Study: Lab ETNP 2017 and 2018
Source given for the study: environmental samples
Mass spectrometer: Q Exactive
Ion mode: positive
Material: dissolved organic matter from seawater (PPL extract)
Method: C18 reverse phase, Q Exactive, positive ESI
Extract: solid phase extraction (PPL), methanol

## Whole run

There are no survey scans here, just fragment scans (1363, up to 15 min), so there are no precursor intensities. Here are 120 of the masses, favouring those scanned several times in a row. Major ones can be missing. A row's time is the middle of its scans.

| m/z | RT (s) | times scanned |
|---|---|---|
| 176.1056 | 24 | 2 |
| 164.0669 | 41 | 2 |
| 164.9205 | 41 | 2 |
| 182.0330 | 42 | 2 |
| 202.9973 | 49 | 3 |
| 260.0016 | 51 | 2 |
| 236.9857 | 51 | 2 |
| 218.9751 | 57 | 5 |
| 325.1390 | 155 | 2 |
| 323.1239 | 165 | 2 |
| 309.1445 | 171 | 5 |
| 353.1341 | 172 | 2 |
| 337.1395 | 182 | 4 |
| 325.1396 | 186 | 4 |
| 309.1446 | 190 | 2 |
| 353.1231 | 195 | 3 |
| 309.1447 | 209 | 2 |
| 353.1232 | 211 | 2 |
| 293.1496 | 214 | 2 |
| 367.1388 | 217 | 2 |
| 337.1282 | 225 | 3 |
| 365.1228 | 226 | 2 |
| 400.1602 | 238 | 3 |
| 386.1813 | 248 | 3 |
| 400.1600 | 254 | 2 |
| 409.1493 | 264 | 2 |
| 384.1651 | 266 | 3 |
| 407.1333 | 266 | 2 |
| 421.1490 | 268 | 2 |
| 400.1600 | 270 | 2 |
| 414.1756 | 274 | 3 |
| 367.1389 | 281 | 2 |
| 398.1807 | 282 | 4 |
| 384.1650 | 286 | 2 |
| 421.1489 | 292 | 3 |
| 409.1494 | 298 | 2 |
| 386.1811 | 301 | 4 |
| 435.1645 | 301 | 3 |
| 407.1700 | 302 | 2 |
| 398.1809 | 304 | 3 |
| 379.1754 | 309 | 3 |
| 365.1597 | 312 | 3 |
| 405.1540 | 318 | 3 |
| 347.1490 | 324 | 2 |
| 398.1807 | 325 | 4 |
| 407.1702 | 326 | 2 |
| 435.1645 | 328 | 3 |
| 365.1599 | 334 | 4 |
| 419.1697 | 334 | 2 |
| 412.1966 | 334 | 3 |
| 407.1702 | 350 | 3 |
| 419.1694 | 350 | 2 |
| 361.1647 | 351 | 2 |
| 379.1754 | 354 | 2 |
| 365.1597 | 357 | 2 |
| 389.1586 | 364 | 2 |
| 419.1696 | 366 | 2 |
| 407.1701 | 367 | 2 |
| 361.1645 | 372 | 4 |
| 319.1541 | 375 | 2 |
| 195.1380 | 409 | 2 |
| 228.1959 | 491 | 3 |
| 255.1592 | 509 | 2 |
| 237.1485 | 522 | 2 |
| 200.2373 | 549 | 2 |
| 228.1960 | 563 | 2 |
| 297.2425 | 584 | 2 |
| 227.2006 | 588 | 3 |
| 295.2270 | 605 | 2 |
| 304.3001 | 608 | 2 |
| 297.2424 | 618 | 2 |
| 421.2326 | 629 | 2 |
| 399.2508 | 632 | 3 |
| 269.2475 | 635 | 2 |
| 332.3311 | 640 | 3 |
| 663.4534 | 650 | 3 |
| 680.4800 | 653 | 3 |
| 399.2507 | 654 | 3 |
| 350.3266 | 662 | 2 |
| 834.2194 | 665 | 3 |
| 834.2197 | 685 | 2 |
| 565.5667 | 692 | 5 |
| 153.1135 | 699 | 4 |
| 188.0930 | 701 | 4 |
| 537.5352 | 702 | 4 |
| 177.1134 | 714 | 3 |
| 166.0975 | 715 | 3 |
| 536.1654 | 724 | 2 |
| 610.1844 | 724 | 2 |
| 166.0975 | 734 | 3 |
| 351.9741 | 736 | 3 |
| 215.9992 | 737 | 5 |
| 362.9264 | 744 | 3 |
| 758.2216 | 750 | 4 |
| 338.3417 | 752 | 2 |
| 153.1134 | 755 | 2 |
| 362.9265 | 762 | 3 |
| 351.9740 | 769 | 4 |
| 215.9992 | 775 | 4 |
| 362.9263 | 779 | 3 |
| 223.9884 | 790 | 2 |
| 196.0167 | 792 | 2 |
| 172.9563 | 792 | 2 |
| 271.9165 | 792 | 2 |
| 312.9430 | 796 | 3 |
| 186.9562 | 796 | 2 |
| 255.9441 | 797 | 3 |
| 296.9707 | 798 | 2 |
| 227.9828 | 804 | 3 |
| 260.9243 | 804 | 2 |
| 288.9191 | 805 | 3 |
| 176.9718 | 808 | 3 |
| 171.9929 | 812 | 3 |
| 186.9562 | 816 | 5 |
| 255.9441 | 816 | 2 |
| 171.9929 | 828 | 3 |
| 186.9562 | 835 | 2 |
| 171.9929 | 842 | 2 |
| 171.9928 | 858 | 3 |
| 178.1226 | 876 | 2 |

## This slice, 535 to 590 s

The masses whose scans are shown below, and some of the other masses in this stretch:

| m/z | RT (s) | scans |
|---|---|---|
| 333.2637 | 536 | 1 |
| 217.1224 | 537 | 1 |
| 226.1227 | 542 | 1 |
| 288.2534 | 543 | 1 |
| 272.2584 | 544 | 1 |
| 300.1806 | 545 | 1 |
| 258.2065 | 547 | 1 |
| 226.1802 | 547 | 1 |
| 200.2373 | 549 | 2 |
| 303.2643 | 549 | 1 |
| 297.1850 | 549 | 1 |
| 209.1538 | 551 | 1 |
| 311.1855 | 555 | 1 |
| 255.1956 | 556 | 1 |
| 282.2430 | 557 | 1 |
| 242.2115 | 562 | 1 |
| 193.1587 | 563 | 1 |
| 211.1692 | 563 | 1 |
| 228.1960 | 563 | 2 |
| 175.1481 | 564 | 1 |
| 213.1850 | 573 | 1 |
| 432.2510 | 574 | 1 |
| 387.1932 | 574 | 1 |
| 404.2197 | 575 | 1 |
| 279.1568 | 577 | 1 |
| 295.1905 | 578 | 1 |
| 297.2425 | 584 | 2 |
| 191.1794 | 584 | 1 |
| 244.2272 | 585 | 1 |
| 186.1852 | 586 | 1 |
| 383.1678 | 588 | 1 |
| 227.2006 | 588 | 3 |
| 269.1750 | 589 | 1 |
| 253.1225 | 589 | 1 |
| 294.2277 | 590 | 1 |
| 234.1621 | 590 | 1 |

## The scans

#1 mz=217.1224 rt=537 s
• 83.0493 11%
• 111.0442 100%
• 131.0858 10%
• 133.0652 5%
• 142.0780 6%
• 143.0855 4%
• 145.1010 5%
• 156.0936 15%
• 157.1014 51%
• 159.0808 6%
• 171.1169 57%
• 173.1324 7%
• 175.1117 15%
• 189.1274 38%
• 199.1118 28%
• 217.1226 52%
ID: The ion is C14H17O2+. Estimated probability 1.00.
Peak formulas, by exact mass:
- 217.1226 C14H17O2+ (precursor)
- 199.1118 C14H15O+ (H2O lost)
- 189.1274 C13H17O+ (CO lost)
- 175.1117 C12H15O+ (C2H2O lost)
- 173.1324 C13H17+ (CO2 lost)
- 171.1169 C13H15+ (CH2O2 lost)
- 159.0808 C11H11O+ (C3H6O lost)
- 157.1014 C12H13+ (C2H4O2 lost)
- 156.0936 C12H12+•
- 145.1010 C11H13+ (C3H4O2 lost)
- 143.0855 C11H11+ (C3H6O2 lost)
- 133.0652 C9H9O+ (C5H8O lost)
- 131.0858 C10H11+ (C4H6O2 lost)
- 111.0442 C6H7O2+
- 83.0493 C5H7O+

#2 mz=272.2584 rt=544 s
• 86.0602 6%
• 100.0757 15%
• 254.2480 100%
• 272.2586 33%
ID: Likely formula C16H33NO2 ([M+H]+, ion C16H34NO2+). Estimated probability 0.81.
Candidates for C16H33NO2 [M+H]+, with the chance of each:
- CCCCCCCCCCCCN1CCOC(O)C1 (in silico) 11%
- other 89%
Peak formulas, by exact mass:
- 272.2586 C16H34NO2+ (precursor)
- 254.2480 C16H32NO+ (H2O lost)
- 100.0757 C5H10NO+
- 86.0602 C4H8NO+

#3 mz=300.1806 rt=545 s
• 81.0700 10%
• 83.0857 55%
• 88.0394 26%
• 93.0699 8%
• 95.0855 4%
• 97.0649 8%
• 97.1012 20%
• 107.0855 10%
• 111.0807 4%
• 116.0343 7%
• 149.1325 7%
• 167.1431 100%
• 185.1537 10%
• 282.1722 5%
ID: The ion is C15H26NO5+. Estimated probability 1.00. Likely class: Carboxylic acids and derivatives.
Peak formulas, by exact mass:
- 185.1537 C11H21O2+
- 167.1431 C11H19O+
- 149.1325 C11H17+
- 116.0343 C4H6NO3+
- 111.0807 C7H11O+
- 107.0855 C8H11+
- 97.1012 C7H13+
- 97.0649 C6H9O+
- 95.0855 C7H11+
- 93.0699 C7H9+
- 88.0394 C3H6NO2+
- 83.0857 C6H11+
- 81.0700 C6H9+

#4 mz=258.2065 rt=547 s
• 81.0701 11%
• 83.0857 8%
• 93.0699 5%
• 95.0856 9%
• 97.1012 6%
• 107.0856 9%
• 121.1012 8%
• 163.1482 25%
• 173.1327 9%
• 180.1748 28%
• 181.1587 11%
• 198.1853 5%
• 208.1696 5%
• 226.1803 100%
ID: The ion is C14H28NO3+. Estimated probability 1.00. Likely class: Fatty Acyls.
Peak formulas, by exact mass:
- 226.1803 C13H24NO2+ (CH4O lost)
- 208.1696 C13H22NO+
- 198.1853 C12H24NO+ (C2H4O2 lost)
- 181.1587 C12H21O+ (C2H7NO2 lost)
- 180.1748 C12H22N+ (C2H6O3 lost)
- 173.1327 C13H17+
- 163.1482 C12H19+
- 121.1012 C9H13+
- 107.0856 C8H11+
- 97.1012 C7H13+
- 95.0856 C7H11+
- 93.0699 C7H9+
- 83.0857 C6H11+
- 81.0701 C6H9+

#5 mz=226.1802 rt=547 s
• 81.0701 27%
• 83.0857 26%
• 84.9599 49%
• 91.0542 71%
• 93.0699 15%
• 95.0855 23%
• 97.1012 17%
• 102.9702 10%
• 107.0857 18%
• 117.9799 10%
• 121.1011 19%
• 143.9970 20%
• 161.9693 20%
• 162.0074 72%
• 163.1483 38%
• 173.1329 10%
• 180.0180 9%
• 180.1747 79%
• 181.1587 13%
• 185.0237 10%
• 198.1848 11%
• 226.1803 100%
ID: The ion is C13H24NO2+. Estimated probability 1.00.
Candidates, with the chance of each:
- 13-amino-13-oxotridecanoic acid, NC(=O)CCCCCCCCCCCC(=O)O as [M+H-H2O]+ (in silico) 7%
- 12-cyanododecanoic acid, N#CCCCCCCCCCCCC(=O)O as [M+H]+ 4%
- other 89%
Peak formulas, by exact mass:
- 226.1803 C13H24NO2+ (precursor)
- 198.1848 C12H24NO+ (CO lost)
- 181.1587 C12H21O+ (CH3NO lost)
- 180.1747 C12H22N+ (CH2O2 lost)
- 173.1329 C13H17+ (2 H2O + NH3 lost)
- 163.1483 C12H19+ (CH5NO2 lost)
- 121.1011 C9H13+
- 107.0857 C8H11+
- 97.1012 C7H13+
- 95.0855 C7H11+
- 93.0699 C7H9+
- 91.0542 C7H7+
- 83.0857 C6H11+
- 81.0701 C6H9+

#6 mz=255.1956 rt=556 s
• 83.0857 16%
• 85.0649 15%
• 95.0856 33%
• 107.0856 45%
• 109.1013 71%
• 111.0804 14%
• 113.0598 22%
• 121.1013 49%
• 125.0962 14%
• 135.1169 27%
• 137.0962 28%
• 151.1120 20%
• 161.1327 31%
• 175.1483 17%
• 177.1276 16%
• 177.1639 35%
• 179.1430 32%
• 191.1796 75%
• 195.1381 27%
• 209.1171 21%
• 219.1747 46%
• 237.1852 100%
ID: The ion is C15H27O3+. Estimated probability 1.00.
Peak formulas, by exact mass:
- 237.1852 C15H25O2+ (H2O lost)
- 219.1747 C15H23O+ (2 H2O lost)
- 195.1381 C12H19O2+ (C3H8O lost)
- 191.1796 C14H23+ (CH2O2 + H2O lost)
- 179.1430 C12H19O+ (C3H8O2 lost)
- 177.1639 C13H21+ (C2H6O3 lost)
- 177.1276 C12H17O+
- 175.1483 C13H19+
- 161.1327 C12H17+
- 151.1120 C10H15O+
- 137.0962 C9H13O+
- 135.1169 C10H15+
- 125.0962 C8H13O+
- 121.1013 C9H13+
- 113.0598 C6H9O2+
- 111.0804 C7H11O+
- 109.1013 C8H13+
- 107.0856 C8H11+
- 95.0856 C7H11+
- 85.0649 C5H9O+
- 83.0857 C6H11+

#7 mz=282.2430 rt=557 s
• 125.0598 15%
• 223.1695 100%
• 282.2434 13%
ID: The ion is C17H32NO2+. Estimated probability 0.99.
Peak formulas, by exact mass:
- 282.2434 C17H32NO2+ (precursor)
- 223.1695 C14H23O2+ (C3H9N lost)
- 125.0598 C7H9O2+

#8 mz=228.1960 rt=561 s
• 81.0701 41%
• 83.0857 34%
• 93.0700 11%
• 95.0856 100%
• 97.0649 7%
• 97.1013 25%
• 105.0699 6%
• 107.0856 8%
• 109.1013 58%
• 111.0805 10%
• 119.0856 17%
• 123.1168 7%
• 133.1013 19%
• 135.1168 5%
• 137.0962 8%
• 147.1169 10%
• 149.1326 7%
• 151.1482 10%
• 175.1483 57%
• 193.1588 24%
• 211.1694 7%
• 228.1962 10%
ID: The ion is C13H26NO2+. Estimated probability 1.00. Likely class: Fatty Acyls.
Peak formulas, by exact mass:
- 228.1962 C13H26NO2+ (precursor)
- 211.1694 C13H23O2+ (NH3 lost)
- 193.1588 C13H21O+ (H2O + NH3 lost)
- 175.1483 C13H19+ (2 H2O + NH3 lost)
- 151.1482 C11H19+ (C2H7NO2 lost)
- 149.1326 C11H17+
- 147.1169 C11H15+
- 135.1168 C10H15+
- 133.1013 C10H13+
- 123.1168 C9H15+
- 119.0856 C9H11+
- 111.0805 C7H11O+
- 109.1013 C8H13+
- 107.0856 C8H11+
- 105.0699 C8H9+
- 97.1013 C7H13+
- 97.0649 C6H9O+
- 95.0856 C7H11+
- 93.0700 C7H9+
- 83.0857 C6H11+
- 81.0701 C6H9+

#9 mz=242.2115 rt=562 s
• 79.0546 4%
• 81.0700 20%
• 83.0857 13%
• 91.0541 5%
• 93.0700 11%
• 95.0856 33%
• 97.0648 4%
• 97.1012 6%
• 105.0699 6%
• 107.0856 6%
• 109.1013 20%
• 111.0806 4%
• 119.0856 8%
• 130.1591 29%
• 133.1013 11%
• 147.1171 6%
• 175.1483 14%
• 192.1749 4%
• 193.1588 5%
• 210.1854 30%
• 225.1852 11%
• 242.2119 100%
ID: The ion is C14H28NO2+. Estimated probability 1.00.
Peak formulas, by exact mass:
- 242.2119 C14H28NO2+ (precursor)
- 225.1852 C14H25O2+ (NH3 lost)
- 210.1854 C13H24NO+ (CH4O lost)
- 193.1588 C13H21O+
- 192.1749 C13H22N+
- 175.1483 C13H19+
- 147.1171 C11H15+
- 133.1013 C10H13+
- 130.1591 C8H20N+
- 119.0856 C9H11+
- 111.0806 C7H11O+
- 109.1013 C8H13+
- 107.0856 C8H11+
- 105.0699 C8H9+
- 97.1012 C7H13+
- 97.0648 C6H9O+
- 95.0856 C7H11+
- 93.0700 C7H9+
- 91.0541 C7H7+
- 83.0857 C6H11+
- 81.0700 C6H9+
- 79.0546 C6H7+

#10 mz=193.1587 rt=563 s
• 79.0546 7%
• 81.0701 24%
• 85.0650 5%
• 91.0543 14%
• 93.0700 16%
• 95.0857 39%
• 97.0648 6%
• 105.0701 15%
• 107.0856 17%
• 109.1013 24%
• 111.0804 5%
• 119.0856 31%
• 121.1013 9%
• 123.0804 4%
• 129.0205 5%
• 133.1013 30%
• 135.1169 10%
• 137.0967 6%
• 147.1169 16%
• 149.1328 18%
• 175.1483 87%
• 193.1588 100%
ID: Level 3: related to the [M+H-2H2O]+ ion of 12-Hydroxy lauric acid, O=C(O)CCCCCCCCCCCO, with +C (+12.0000 Da). That gives C13H21O+. The link is tentative.
Peak formulas, by exact mass:
- 193.1588 C13H21O+ (precursor)
- 175.1483 C13H19+ (H2O lost)
- 149.1328 C11H17+ (C2H4O lost)
- 147.1169 C11H15+ (C2H6O lost)
- 137.0967 C9H13O+ (C4H8 lost)
- 135.1169 C10H15+ (C3H6O lost)
- 133.1013 C10H13+ (C3H8O lost)
- 123.0804 C8H11O+ (C5H10 lost)
- 121.1013 C9H13+ (C4H8O lost)
- 119.0856 C9H11+ (C4H10O lost)
- 111.0804 C7H11O+ (C6H10 lost)
- 109.1013 C8H13+ (C5H8O lost)
- 107.0856 C8H11+ (C5H10O lost)
- 105.0701 C8H9+ (C5H12O lost)
- 97.0648 C6H9O+ (C7H12 lost)
- 95.0857 C7H11+ (C6H10O lost)
- 93.0700 C7H9+
- 91.0543 C7H7+
- 85.0650 C5H9O+
- 81.0701 C6H9+
- 79.0546 C6H7+

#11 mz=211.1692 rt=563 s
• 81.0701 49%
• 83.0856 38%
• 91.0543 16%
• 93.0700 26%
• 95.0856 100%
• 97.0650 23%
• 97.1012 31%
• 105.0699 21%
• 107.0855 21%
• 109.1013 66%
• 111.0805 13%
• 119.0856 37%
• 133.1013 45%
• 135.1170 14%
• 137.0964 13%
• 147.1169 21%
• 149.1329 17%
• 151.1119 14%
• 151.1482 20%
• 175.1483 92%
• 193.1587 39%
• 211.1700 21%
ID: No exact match. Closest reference: 3-hydroxylauric acid, CCCCCCCCCC(O)CC(=O)O ([M+H-H2O]+ 199.1693), shifted by +12.0000 (+C). That gives C13H23O2+. The formula is firmer than the structure.
Peak formulas, by exact mass:
- 211.1700 C13H23O2+ (precursor)
- 193.1587 C13H21O+ (H2O lost)
- 175.1483 C13H19+ (2 H2O lost)
- 151.1482 C11H19+ (C2H4O2 lost)
- 151.1119 C10H15O+ (C3H8O lost)
- 149.1329 C11H17+ (C2H6O2 lost)
- 147.1169 C11H15+
- 137.0964 C9H13O+ (C4H10O lost)
- 135.1170 C10H15+ (C3H8O2 lost)
- 133.1013 C10H13+
- 111.0805 C7H11O+
- 109.1013 C8H13+
- 107.0855 C8H11+
- 105.0699 C8H9+
- 97.1012 C7H13+
- 97.0650 C6H9O+
- 95.0856 C7H11+
- 93.0700 C7H9+
- 91.0543 C7H7+
- 83.0856 C6H11+
- 81.0701 C6H9+

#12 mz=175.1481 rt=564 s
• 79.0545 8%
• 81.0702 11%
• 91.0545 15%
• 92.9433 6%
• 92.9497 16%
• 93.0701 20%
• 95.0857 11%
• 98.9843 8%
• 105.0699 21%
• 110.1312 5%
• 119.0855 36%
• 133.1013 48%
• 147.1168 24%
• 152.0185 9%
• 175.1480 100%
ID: The ion is C13H19+. Estimated probability 1.00.
Peak formulas, by exact mass:
- 175.1480 C13H19+ (precursor)
- 147.1168 C11H15+ (C2H4 lost)
- 133.1013 C10H13+ (C3H6 lost)
- 119.0855 C9H11+ (C4H8 lost)
- 105.0699 C8H9+ (C5H10 lost)
- 95.0857 C7H11+ (C6H8 lost)
- 93.0701 C7H9+ (C6H10 lost)
- 91.0545 C7H7+ (C6H12 lost)
- 81.0702 C6H9+ (C7H10 lost)
- 79.0545 C6H7+ (C7H12 lost)

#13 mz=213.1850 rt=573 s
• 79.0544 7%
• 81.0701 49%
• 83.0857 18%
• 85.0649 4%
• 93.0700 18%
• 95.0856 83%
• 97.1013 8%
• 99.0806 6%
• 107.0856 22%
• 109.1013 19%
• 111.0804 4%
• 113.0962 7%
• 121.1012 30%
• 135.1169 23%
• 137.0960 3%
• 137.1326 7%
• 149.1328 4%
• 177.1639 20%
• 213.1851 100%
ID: Likely formula C13H24O2 ([M+H]+, ion C13H25O2+). Estimated probability 0.89.
Peak formulas, by exact mass:
- 213.1851 C13H25O2+ (precursor)
- 177.1639 C13H21+ (2 H2O lost)
- 149.1328 C11H17+
- 137.1326 C10H17+ (C3H8O2 lost)
- 135.1169 C10H15+
- 113.0962 C7H13O+
- 111.0804 C7H11O+
- 109.1013 C8H13+
- 107.0856 C8H11+
- 99.0806 C6H11O+
- 97.1013 C7H13+
- 95.0856 C7H11+
- 93.0700 C7H9+
- 85.0649 C5H9O+
- 83.0857 C6H11+
- 81.0701 C6H9+
- 79.0544 C6H7+

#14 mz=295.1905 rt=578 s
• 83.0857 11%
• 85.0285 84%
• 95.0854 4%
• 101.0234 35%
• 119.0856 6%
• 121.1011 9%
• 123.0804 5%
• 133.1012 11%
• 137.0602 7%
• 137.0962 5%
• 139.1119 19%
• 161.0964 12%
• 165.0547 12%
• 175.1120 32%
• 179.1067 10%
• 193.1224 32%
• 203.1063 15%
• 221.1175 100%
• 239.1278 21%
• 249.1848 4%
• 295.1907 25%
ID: Likely formula C17H26O4 ([M+H]+, ion C17H27O4+). Estimated probability 0.87.
Peak formulas, by exact mass:
- 295.1907 C17H27O4+ (precursor)
- 249.1848 C16H25O2+ (CH2O2 lost)
- 239.1278 C13H19O4+ (C4H8 lost)
- 221.1175 C13H17O3+ (C4H10O lost)
- 193.1224 C12H17O2+
- 179.1067 C11H15O2+
- 175.1120 C12H15O+
- 165.0547 C9H9O3+
- 161.0964 C11H13O+
- 139.1119 C9H15O+
- 137.0962 C9H13O+
- 137.0602 C8H9O2+
- 133.1012 C10H13+
- 123.0804 C8H11O+
- 121.1011 C9H13+
- 119.0856 C9H11+
- 101.0234 C4H5O3+
- 95.0854 C7H11+
- 85.0285 C4H5O2+
- 83.0857 C6H11+

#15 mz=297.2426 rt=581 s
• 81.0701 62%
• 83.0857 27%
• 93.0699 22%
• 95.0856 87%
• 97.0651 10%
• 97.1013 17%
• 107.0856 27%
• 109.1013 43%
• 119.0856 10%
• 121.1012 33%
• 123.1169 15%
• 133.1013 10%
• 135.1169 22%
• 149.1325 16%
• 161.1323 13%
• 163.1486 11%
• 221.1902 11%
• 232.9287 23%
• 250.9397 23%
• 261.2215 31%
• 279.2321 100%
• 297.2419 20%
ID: The ion is C18H33O3+. Estimated probability 1.00.
Peak formulas, by exact mass:
- 297.2419 C18H33O3+ (precursor)
- 279.2321 C18H31O2+ (H2O lost)
- 261.2215 C18H29O+ (2 H2O lost)
- 221.1902 C15H25O+ (C3H8O2 lost)
- 163.1486 C12H19+
- 161.1323 C12H17+
- 149.1325 C11H17+
- 135.1169 C10H15+
- 133.1013 C10H13+
- 123.1169 C9H15+
- 121.1012 C9H13+
- 119.0856 C9H11+
- 109.1013 C8H13+
- 107.0856 C8H11+
- 97.1013 C7H13+
- 97.0651 C6H9O+
- 95.0856 C7H11+
- 93.0699 C7H9+
- 83.0857 C6H11+
- 81.0701 C6H9+

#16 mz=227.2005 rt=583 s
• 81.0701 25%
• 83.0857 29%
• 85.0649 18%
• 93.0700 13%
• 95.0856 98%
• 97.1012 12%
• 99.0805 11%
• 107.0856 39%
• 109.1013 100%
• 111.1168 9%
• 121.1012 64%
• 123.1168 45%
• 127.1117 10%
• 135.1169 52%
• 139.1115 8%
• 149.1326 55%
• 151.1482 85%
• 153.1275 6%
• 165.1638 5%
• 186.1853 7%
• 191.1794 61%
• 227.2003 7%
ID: The ion is C14H27O2+. Estimated probability 1.00.
Peak formulas, by exact mass:
- 227.2003 C14H27O2+ (precursor)
- 191.1794 C14H23+ (2 H2O lost)
- 165.1638 C12H21+ (C2H6O2 lost)
- 153.1275 C10H17O+ (C4H10O lost)
- 151.1482 C11H19+ (C3H8O2 lost)
- 149.1326 C11H17+
- 139.1115 C9H15O+ (C5H12O lost)
- 127.1117 C8H15O+
- 123.1168 C9H15+
- 121.1012 C9H13+
- 111.1168 C8H15+
- 109.1013 C8H13+
- 107.0856 C8H11+
- 99.0805 C6H11O+
- 97.1012 C7H13+
- 95.0856 C7H11+
- 93.0700 C7H9+
- 85.0649 C5H9O+
- 83.0857 C6H11+
- 81.0701 C6H9+

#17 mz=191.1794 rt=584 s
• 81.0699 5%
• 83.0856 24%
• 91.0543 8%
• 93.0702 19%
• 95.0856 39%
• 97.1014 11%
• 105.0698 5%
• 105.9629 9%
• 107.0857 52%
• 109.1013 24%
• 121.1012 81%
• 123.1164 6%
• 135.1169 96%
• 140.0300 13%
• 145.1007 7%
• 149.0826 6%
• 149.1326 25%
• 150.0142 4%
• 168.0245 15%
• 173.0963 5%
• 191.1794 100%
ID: The ion is C14H23+. Estimated probability 1.00.
Peak formulas, by exact mass:
- 191.1794 C14H23+ (precursor)
- 149.1326 C11H17+ (C3H6 lost)
- 135.1169 C10H15+ (C4H8 lost)
- 123.1164 C9H15+ (C5H8 lost)
- 121.1012 C9H13+ (C5H10 lost)
- 109.1013 C8H13+ (C6H10 lost)
- 107.0857 C8H11+ (C6H12 lost)
- 105.0698 C8H9+ (C6H14 lost)
- 97.1014 C7H13+ (C7H10 lost)
- 95.0856 C7H11+ (C7H12 lost)
- 93.0702 C7H9+ (C7H14 lost)
- 91.0543 C7H7+
- 83.0856 C6H11+
- 81.0699 C6H9+

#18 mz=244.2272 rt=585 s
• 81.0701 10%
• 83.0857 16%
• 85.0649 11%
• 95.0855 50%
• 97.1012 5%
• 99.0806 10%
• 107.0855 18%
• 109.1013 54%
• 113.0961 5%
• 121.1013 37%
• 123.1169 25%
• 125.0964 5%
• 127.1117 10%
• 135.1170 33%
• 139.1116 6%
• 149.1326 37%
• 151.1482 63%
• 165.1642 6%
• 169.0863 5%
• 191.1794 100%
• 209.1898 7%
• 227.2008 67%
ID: The ion is C14H30NO2+. Estimated probability 1.00.
Peak formulas, by exact mass:
- 227.2008 C14H27O2+ (NH3 lost)
- 209.1898 C14H25O+ (H2O + NH3 lost)
- 191.1794 C14H23+ (2 H2O + NH3 lost)
- 165.1642 C12H21+
- 151.1482 C11H19+
- 149.1326 C11H17+
- 127.1117 C8H15O+
- 125.0964 C8H13O+
- 123.1169 C9H15+
- 121.1013 C9H13+
- 113.0961 C7H13O+
- 109.1013 C8H13+
- 107.0855 C8H11+
- 99.0806 C6H11O+
- 97.1012 C7H13+
- 95.0855 C7H11+
- 85.0649 C5H9O+
- 83.0857 C6H11+
- 81.0701 C6H9+

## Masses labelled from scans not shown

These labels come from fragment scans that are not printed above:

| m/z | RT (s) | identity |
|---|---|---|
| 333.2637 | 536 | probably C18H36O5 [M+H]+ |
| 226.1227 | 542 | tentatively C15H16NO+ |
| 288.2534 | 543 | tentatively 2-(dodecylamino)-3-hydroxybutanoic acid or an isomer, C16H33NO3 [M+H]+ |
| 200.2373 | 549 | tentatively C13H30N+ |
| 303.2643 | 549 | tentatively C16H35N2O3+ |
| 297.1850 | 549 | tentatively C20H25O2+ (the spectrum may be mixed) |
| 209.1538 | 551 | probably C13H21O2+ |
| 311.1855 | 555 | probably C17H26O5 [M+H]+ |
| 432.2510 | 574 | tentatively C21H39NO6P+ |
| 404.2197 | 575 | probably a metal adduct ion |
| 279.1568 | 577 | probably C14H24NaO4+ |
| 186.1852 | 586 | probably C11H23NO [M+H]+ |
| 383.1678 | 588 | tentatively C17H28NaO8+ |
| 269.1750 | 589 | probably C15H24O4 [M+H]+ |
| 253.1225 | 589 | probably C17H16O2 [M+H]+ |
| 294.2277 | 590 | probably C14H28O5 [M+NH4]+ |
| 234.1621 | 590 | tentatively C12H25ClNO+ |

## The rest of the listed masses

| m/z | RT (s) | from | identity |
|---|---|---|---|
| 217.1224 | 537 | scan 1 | C14H17O2+ |
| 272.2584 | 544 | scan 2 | probably C16H33NO2 [M+H]+ |
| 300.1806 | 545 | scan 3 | C15H26NO5+ |
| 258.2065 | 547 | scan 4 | C14H28NO3+ |
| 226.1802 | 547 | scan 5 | C13H24NO2+ |
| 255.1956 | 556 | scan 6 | C15H27O3+ |
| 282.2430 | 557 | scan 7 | C17H32NO2+ |
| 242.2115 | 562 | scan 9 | C14H28NO2+ |
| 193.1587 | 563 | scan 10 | C13H21O+ |
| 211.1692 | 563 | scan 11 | C13H23O2+ |
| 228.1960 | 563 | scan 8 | C13H26NO2+ |
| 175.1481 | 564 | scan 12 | C13H19+ |
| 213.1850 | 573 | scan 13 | probably C13H24O2 [M+H]+ |
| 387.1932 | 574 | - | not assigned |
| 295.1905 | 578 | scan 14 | probably C17H26O4 [M+H]+ |
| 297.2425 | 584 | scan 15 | C18H33O3+ |
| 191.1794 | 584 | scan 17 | C14H23+ |
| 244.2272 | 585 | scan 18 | C14H30NO2+ |
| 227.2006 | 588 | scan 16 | C14H27O2+ |